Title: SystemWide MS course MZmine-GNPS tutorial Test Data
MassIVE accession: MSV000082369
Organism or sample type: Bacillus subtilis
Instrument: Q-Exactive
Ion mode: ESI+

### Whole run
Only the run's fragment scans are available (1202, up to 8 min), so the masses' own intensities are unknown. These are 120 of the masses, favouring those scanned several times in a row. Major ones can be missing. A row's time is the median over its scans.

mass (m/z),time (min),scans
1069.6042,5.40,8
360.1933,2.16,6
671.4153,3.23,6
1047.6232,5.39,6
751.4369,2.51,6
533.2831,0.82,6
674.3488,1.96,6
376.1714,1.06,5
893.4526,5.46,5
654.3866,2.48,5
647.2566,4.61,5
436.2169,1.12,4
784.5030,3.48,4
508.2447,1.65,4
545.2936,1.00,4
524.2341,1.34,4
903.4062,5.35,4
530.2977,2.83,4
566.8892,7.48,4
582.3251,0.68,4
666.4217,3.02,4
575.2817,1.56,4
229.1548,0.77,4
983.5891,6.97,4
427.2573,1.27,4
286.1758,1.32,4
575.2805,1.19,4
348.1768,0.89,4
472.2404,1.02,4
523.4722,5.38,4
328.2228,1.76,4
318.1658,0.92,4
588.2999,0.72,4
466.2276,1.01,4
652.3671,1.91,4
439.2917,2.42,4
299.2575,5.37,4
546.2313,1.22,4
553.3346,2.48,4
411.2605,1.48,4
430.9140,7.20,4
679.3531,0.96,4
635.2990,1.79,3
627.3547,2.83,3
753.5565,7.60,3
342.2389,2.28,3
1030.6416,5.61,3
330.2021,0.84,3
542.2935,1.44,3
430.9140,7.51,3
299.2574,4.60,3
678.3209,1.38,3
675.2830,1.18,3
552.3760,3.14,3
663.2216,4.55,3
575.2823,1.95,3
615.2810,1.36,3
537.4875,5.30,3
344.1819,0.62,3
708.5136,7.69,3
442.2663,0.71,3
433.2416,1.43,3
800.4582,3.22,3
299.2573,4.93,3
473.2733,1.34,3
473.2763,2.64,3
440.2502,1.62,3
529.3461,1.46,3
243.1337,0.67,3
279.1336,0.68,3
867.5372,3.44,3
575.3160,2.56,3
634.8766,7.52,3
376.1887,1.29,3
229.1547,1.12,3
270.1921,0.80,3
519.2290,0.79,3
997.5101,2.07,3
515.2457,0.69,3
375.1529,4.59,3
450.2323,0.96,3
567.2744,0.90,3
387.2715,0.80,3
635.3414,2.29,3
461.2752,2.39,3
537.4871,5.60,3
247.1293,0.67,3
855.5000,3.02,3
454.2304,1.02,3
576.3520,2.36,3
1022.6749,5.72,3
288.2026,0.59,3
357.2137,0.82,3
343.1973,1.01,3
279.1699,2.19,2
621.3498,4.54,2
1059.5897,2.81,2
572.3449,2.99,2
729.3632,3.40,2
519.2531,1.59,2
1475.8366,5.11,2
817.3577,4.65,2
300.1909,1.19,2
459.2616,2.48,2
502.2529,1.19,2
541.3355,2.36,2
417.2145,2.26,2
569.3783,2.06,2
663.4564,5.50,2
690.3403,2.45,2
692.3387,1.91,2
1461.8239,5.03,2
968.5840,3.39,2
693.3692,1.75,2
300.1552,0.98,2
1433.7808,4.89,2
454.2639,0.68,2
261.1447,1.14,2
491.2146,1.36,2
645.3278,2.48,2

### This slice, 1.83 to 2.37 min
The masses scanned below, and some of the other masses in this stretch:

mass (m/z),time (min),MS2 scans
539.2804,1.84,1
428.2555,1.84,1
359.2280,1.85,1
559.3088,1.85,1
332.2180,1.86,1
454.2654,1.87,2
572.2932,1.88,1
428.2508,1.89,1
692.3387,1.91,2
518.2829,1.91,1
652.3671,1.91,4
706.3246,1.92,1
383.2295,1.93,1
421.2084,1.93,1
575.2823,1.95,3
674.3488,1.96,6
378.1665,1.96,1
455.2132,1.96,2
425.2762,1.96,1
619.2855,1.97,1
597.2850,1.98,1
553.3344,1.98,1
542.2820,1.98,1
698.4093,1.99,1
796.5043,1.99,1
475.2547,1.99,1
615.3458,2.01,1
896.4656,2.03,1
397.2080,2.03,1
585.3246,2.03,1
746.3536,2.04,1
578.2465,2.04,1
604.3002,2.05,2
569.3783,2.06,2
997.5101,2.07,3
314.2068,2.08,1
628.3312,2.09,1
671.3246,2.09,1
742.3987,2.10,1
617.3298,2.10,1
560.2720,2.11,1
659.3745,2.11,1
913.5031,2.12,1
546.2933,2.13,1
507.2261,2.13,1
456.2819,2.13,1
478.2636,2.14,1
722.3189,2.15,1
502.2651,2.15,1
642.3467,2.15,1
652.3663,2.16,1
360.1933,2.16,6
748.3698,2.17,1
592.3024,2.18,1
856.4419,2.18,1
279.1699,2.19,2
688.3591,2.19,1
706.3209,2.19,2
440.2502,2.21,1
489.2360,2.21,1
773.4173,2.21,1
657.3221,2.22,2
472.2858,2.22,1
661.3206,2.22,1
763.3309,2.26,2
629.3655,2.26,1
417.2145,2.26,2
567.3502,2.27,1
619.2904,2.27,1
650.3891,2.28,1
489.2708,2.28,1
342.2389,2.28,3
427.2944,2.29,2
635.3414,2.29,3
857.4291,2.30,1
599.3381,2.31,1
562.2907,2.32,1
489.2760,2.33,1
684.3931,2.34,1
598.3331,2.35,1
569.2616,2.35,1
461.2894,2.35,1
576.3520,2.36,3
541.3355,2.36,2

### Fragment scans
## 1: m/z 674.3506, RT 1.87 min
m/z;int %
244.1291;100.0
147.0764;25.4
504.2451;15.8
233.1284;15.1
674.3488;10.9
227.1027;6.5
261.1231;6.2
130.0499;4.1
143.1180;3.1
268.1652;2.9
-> Ion C30H49N7NaO9+, likely [M+Na]+ of C30H49N7O9; structure open. Another ion of the same compound would help confirm this.

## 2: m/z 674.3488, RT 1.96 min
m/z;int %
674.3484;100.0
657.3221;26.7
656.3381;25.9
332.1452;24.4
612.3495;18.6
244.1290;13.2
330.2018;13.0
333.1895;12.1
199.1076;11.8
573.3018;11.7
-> Ion C30H49N7NaO9+, likely [M+Na]+ of C30H49N7O9; structure open. Another ion of the same compound would help confirm this.

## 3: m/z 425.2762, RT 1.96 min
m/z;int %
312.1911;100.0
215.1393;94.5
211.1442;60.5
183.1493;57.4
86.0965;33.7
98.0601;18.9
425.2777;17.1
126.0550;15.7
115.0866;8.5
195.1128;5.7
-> Ion C21H37N4O5+, likely [M+H]+ of C21H36N4O5; structure open.
Chance of each structure for C21H36N4O5 [M+H]+:
  CCC(C)C(N)C(=O)N1CCCC1C(=O)N1CCCC1C(=O)NC(C(=O)O)C(C)C (in silico) 12%
  CC(C)CC(N)C(=O)N1CCCC1C(=O)N1CCCC1C(=O)NC(C(=O)O)C(C)C (in silico) 8%
  not listed 80%

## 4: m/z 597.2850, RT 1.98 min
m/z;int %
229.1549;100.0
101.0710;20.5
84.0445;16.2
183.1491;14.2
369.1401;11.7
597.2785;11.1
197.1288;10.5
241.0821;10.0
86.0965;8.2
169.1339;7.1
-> Ion C26H41N6O10+, likely [M+H]+ of C26H40N6O10; structure open.
Chance of each structure for C26H40N6O10 [M+H]+:
  CCC(C)C(NC(=O)C1CCCN1C(=O)C(CCC(N)=O)NC(=O)C(CCC(=O)O)NC(=O)C1CCC(=O)N1)C(=O)O (in silico) 11%
  CC(C)CC(NC(=O)C1CCCN1C(=O)C(CCC(N)=O)NC(=O)C(CCC(=O)O)NC(=O)C1CCC(=O)N1)C(=O)O (in silico) 3%
  not listed 86%

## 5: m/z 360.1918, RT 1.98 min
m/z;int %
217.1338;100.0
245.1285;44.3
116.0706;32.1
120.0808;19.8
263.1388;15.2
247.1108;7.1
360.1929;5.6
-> The ion is C19H26N3O4+.

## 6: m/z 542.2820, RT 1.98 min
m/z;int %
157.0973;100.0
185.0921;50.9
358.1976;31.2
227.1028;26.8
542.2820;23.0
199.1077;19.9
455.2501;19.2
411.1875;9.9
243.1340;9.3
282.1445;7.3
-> Ion C24H40N5O9+, likely [M+H]+ of C24H39N5O9; structure open.
Chance of each structure for C24H39N5O9 [M+H]+:
  CC(C)CC(NC(=O)C(CCC(=O)O)NC(=O)C1CCCN1C(=O)C1CCCN1C(=O)C(N)CO)C(=O)O (in silico) 12%
  CCC(C)C(NC(=O)C(CCC(=O)O)NC(=O)C1CCCN1C(=O)C1CCCN1C(=O)C(N)CO)C(=O)O (in silico) 8%
  not listed 80%

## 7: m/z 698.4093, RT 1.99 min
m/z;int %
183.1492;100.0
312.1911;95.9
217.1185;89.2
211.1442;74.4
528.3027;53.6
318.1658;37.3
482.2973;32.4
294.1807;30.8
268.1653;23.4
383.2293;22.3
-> Ion C32H56N7O10+, likely [M+H]+ of C32H55N7O10; structure open.

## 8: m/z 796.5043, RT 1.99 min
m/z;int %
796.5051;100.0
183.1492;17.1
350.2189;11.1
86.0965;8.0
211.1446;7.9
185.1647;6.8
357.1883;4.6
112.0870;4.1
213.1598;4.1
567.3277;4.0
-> Ion C36H66N11O9+, likely [M+H]+ of C36H65N11O9; structure open.

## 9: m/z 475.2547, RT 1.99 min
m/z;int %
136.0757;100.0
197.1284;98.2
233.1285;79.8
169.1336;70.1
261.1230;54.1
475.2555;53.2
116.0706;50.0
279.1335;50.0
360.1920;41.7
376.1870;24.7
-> Ion C24H35N4O6+, likely [M+H]+ of C24H34N4O6; structure open.
Chance of each structure for C24H34N4O6 [M+H]+:
  CC(C)C(N)C(=O)N1CCCC1C(=O)NC(Cc1ccc(O)cc1)C(=O)N1CCCC1C(=O)O (in silico) 23%
  not listed 77%

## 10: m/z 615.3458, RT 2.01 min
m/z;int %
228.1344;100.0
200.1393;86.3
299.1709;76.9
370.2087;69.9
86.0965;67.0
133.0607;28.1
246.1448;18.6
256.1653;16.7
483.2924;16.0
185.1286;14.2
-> Ion C26H47N8O9+, likely [M+H]+ of C26H46N8O9; structure open.

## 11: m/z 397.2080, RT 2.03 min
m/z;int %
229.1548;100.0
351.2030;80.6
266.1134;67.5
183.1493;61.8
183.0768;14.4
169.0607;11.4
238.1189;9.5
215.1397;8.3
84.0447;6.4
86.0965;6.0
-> Ion C18H29N4O6+, likely [M+H]+ of C18H28N4O6; structure open.
Chance of each structure for C18H28N4O6 [M+H]+:
  CCC(C)C(NC(=O)C1CCCN1C(=O)CNC(=O)C1CCC(=O)N1)C(=O)O (in silico) 18%
  CC(C)CC(NC(=O)C1CCCN1C(=O)CNC(=O)C1CCC(=O)N1)C(=O)O (in silico) 5%
  not listed 77%

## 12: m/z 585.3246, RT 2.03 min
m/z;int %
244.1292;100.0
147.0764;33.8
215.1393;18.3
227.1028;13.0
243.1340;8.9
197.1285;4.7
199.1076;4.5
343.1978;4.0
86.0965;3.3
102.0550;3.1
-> Ion C26H45N6O9+, likely [M+H]+ of C26H44N6O9; structure open.

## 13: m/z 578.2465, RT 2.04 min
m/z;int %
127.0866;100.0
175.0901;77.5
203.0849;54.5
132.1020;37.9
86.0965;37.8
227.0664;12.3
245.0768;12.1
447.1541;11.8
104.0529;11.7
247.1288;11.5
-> Formula candidates: C27H40N5O5S2+ 0.17. Fragments with one fitting formula: 132.1020 C6H14NO2+, 127.0866 C6H11N2O+, 86.0965 C5H12N+.

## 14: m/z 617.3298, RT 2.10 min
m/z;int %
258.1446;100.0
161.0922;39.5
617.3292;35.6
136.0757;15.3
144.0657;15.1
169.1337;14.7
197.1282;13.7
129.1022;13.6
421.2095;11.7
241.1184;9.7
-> Ion formula probably C30H45N6O8+. Another ion of the same compound would help confirm this.

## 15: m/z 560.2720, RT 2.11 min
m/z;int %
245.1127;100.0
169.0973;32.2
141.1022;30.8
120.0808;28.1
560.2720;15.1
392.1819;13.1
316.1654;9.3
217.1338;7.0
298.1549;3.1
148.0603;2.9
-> Likely CC(N)C(=O)N1CCCC1C(=O)NC(Cc1ccccc1)C(=O)N1CCCC1C(=O)NC(CCC(=O)O)C(=O)O or a close isomer (C27H37N5O8, [M+H]+).

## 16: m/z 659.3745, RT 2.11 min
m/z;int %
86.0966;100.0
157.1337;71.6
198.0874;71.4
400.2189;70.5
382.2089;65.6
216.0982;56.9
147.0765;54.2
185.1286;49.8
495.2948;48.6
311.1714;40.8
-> Formula candidates: C31H52N6NaO8+ 0.20. Fragments with one fitting formula: 157.1337 C8H17N2O+, 147.0765 C5H11N2O3+, 86.0966 C5H12N+.

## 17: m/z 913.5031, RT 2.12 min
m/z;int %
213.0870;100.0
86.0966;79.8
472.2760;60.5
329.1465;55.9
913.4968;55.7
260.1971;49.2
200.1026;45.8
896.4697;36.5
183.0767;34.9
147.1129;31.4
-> Fragments with one fitting formula: 147.1129 C6H15N2O2+, 86.0966 C5H12N+.

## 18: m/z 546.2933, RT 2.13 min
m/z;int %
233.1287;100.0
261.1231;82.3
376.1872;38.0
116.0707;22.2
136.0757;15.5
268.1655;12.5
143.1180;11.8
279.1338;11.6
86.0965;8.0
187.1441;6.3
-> Tentatively CC(N)C(=O)NC(C(=O)N1CCCC1C(=O)NC(Cc1ccc(O)cc1)C(=O)N1CCCC1C(=O)O)C(C)C or a related isomer (C27H39N5O7, [M+H]+).

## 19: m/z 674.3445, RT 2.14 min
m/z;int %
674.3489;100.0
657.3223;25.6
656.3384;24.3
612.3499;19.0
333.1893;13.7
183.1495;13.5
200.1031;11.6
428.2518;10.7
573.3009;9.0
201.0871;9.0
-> Not annotated.

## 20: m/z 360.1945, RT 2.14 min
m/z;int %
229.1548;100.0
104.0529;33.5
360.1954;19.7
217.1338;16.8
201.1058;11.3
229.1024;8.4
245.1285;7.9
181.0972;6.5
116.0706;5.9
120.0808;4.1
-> Ion C16H30N3O4S+, likely [M+H]+ of C16H29N3O4S; structure open.
Chance of each structure for C16H29N3O4S [M+H]+:
  Met-Pro-Ile, CCC(C)C(NC(=O)C1CCCN1C(=O)C(N)CCSC)C(=O)O 26%
  Met-Pro-Leu, CSCCC(N)C(=O)N1CCCC1C(=O)NC(CC(C)C)C(=O)O 21%
  not listed 53%

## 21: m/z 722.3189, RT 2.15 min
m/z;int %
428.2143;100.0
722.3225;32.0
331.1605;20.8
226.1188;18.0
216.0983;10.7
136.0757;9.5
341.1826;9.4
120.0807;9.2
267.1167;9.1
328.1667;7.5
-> Ion formula probably C32H48N7O10S+.
Chance of each structure for C32H47N7O10S [M+H]+:
  CS(=O)CCC(N)C(=O)NC(Cc1ccccc1)C(=O)N1CCCC1C(=O)N1CCCC1C(=O)NC(CCC(N)=O)C(=O)NC(CO)C(=O)O (in silico) 10%
  not listed 90%

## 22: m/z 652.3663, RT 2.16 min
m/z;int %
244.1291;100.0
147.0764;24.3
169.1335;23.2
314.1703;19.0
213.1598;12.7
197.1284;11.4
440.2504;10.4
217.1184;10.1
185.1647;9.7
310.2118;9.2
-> Ion C30H50N7O9+, likely [M+H]+ of C30H49N7O9; structure open.

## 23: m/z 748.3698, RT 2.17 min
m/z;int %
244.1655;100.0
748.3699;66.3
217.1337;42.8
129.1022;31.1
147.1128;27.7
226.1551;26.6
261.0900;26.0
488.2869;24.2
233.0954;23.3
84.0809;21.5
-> Likely CSCCC(NC(=O)C(N)CCC(=O)O)C(=O)N1CCCC1C(=O)NC(Cc1ccccc1)C(=O)N1CCCC1C(=O)NC(CCCCN)C(=O)O or a close isomer (C35H53N7O9S, [M+H]+). Class: Polypeptides.

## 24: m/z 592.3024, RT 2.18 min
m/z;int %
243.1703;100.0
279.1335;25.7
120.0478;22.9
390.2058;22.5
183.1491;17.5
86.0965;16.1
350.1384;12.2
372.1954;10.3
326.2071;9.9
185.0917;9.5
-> Formula candidates: C33H42N3O7+ 0.16. Fragments with one fitting formula: 86.0965 C5H12N+.

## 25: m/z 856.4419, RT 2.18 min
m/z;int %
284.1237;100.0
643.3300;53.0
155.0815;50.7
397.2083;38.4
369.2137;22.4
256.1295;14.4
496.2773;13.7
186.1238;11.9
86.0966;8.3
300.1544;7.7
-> Ion C37H62N9O14+, likely [M+H]+ of C37H61N9O14; structure open. Class: Carboxylic acids and derivatives.

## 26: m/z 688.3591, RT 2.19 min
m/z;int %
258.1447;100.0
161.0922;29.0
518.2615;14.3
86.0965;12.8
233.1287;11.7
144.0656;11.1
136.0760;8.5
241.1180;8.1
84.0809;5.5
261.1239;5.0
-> Formula candidates: C39H50N3O8+ 0.10. Fragments with one fitting formula: 161.0922 C6H13N2O3+, 144.0656 C6H10NO3+, 136.0760 C8H10NO+, 86.0965 C5H12N+, 84.0809 C5H10N+.

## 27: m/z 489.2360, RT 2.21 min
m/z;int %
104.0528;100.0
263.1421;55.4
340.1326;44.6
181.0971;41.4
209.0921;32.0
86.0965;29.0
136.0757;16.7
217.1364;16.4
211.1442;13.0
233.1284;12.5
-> Ion C21H37N4O7S+, likely [M+H]+ of C21H36N4O7S; structure open. A better scan would help confirm this.

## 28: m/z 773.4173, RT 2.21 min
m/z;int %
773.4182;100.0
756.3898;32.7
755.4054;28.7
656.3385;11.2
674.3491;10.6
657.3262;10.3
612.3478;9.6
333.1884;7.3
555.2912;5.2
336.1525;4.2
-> Mass differences fit NH3 to 756.3898, H2O to 755.4054.

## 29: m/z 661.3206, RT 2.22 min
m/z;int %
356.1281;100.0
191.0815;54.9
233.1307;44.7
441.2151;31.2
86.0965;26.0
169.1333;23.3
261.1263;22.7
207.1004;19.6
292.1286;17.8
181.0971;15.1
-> Formula candidates: C29H50N4O11P+ 0.11. Fragments with one fitting formula: 169.1333 C9H17N2O+, 86.0965 C5H12N+.

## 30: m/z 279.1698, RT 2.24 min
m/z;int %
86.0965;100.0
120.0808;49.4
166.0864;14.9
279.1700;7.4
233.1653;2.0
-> Tentatively H-Leu-Phe-OH, CC(C)CC(N)C(=O)NC(Cc1ccccc1)C(=O)O or a related isomer (C15H22N2O3, [M+H]+).

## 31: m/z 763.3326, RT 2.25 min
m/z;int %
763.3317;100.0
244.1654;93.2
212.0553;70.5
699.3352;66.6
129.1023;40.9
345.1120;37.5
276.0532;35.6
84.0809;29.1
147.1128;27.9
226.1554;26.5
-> Ion formula probably C35H51N6O11S+.

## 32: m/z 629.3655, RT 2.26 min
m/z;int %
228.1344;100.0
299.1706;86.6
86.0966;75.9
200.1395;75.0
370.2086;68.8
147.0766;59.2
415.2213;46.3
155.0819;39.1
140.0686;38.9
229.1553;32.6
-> Formula candidates: C32H49N6O7+ 0.08. Fragments with one fitting formula: 155.0819 C7H11N2O2+, 147.0766 C5H11N2O3+, 86.0966 C5H12N+.

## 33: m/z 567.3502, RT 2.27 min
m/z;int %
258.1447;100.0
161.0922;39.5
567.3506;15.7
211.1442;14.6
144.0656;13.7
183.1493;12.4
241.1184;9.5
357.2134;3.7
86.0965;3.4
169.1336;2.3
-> Formula candidates: C27H47N6O7+ 0.60. If right, neutral C27H46N6O7, [M+H]+. Fragments with one fitting formula: 161.0922 C6H13N2O3+, 144.0656 C6H10NO3+.

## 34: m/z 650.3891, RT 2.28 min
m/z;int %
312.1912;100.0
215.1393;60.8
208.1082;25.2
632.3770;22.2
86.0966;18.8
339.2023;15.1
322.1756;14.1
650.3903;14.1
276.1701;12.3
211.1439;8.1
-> Fragments with one fitting formula: 86.0966 C5H12N+.

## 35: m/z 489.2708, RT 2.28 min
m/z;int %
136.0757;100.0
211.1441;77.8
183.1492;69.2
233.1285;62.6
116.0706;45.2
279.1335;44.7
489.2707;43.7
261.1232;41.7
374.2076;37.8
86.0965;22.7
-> Tentatively CC(C)CC(N)C(=O)N1CCCC1C(=O)NC(Cc1ccc(O)cc1)C(=O)N1CCCC1C(=O)O or a related isomer (C25H36N4O6, [M+H]+).
Chance of each structure for C25H36N4O6 [M+H]+:
  CC(C)CC(N)C(=O)N1CCCC1C(=O)NC(Cc1ccc(O)cc1)C(=O)N1CCCC1C(=O)O 34%
  CCC(C)C(N)C(=O)N1CCCC1C(=O)NC(Cc1ccc(O)cc1)C(=O)N1CCCC1C(=O)O (in silico) 6%
  not listed 60%

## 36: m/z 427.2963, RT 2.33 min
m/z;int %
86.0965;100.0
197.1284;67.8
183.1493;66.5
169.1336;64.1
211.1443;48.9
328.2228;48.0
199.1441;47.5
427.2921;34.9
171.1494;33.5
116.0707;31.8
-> Formula candidates: C26H39N2O3+ 0.22. Fragments with one fitting formula: 171.1494 C9H19N2O+, 169.1336 C9H17N2O+, 116.0707 C5H10NO2+, 86.0965 C5H12N+.

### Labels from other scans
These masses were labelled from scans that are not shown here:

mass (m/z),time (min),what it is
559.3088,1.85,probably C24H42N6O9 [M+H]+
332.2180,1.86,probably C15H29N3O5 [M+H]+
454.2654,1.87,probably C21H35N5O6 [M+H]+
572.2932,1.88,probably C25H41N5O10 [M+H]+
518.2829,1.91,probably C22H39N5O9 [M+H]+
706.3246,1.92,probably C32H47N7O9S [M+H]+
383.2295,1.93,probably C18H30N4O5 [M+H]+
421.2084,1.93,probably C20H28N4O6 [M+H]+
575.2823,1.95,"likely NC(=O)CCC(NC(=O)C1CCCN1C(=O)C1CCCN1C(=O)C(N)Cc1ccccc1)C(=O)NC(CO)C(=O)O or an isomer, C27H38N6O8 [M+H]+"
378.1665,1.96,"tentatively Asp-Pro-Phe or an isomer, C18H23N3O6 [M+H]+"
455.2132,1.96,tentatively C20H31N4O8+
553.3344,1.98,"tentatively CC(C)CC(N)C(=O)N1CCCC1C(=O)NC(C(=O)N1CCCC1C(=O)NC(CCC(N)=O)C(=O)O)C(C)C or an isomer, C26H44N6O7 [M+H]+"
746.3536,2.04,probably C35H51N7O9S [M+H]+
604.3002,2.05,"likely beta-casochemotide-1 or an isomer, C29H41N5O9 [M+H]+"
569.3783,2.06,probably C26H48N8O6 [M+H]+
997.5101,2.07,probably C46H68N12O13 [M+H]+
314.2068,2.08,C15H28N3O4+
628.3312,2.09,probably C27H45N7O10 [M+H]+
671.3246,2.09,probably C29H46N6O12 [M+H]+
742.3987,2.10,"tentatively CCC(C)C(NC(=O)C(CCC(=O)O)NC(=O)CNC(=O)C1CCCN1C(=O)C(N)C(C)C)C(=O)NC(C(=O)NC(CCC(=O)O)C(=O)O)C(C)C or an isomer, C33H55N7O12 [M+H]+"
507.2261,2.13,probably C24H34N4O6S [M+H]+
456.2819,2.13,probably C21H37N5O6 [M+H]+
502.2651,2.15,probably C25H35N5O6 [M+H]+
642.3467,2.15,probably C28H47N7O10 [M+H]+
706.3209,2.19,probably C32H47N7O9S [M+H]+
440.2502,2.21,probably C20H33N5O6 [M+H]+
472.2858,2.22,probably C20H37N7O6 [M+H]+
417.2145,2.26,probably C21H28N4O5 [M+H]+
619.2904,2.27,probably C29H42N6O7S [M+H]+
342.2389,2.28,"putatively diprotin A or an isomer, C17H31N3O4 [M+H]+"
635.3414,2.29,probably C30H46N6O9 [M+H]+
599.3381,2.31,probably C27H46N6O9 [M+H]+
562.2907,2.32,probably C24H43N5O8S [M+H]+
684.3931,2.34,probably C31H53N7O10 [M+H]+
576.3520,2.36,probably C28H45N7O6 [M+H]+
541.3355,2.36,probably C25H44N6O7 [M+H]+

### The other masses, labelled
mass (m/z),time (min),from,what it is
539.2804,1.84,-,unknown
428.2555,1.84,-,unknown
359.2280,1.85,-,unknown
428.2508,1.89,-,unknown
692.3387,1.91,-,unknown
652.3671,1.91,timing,probably [M+H]+ of the molecule that gives 674.3488 (C30H49N7O9)
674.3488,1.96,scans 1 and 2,probably C30H49N7O9 [M+Na]+
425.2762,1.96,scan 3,probably C21H36N4O5 [M+H]+
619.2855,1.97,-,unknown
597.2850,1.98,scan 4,probably C26H40N6O10 [M+H]+
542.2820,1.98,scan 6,probably C24H39N5O9 [M+H]+
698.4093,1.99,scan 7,probably C32H55N7O10 [M+H]+
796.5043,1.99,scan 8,probably C36H65N11O9 [M+H]+
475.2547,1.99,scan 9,probably C24H34N4O6 [M+H]+
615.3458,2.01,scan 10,probably C26H46N8O9 [M+H]+
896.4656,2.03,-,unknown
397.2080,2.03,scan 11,probably C18H28N4O6 [M+H]+
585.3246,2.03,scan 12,probably C26H44N6O9 [M+H]+
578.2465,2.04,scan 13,unknown
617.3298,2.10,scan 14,tentatively C30H45N6O8+
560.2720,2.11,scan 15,"likely CC(N)C(=O)N1CCCC1C(=O)NC(Cc1ccccc1)C(=O)N1CCCC1C(=O)NC(CCC(=O)O)C(=O)O or an isomer, C27H37N5O8 [M+H]+"
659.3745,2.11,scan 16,unknown
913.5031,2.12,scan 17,unknown
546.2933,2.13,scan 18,"tentatively CC(N)C(=O)NC(C(=O)N1CCCC1C(=O)NC(Cc1ccc(O)cc1)C(=O)N1CCCC1C(=O)O)C(C)C or an isomer, C27H39N5O7 [M+H]+"
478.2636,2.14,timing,probably [M+Na]+ of the molecule that gives 456.2819 (C21H37N5O6)
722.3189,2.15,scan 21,tentatively C32H48N7O10S+
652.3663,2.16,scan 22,probably C30H49N7O9 [M+H]+
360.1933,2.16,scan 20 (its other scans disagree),probably C16H29N3O4S [M+H]+
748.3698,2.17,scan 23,"likely CSCCC(NC(=O)C(N)CCC(=O)O)C(=O)N1CCCC1C(=O)NC(Cc1ccccc1)C(=O)N1CCCC1C(=O)NC(CCCCN)C(=O)O or an isomer, C35H53N7O9S [M+H]+"
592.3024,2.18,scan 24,unknown
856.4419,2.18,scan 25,probably C37H61N9O14 [M+H]+
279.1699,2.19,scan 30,"tentatively H-Leu-Phe-OH or an isomer, C15H22N2O3 [M+H]+"
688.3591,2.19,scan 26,unknown
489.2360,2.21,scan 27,probably C21H36N4O7S [M+H]+
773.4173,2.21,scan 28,unknown
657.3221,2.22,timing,probably [M+Na]+ of the molecule that gives 635.3414 (C30H46N6O9)
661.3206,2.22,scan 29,unknown
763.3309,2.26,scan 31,tentatively C35H51N6O11S+
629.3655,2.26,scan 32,unknown
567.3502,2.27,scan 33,unknown
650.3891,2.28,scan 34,unknown
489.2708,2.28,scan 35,"tentatively CC(C)CC(N)C(=O)N1CCCC1C(=O)NC(Cc1ccc(O)cc1)C(=O)N1CCCC1C(=O)O or an isomer, C25H36N4O6 [M+H]+"
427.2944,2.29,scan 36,unknown
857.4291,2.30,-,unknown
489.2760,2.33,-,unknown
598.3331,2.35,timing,probably [M+Na]+ of the molecule that gives 576.3520 (C28H45N7O6)
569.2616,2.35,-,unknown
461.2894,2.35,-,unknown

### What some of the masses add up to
- At 1.96 min, 2 masses probably come from one molecule, C30H49N7O9: 674.3488 [M+Na]+ and 652.3671 [M+H]+.
- At 2.13 min, 2 masses probably come from one molecule, C21H37N5O6: 456.2819 [M+H]+ and 478.2636 [M+Na]+.
- At 2.29 min, 2 masses probably come from one molecule, C30H46N6O9: 635.3414 [M+H]+ and 657.3221 [M+Na]+.
- At 2.36 min, 2 masses probably come from one molecule, C28H45N7O6: 576.3520 [M+H]+ and 598.3331 [M+Na]+.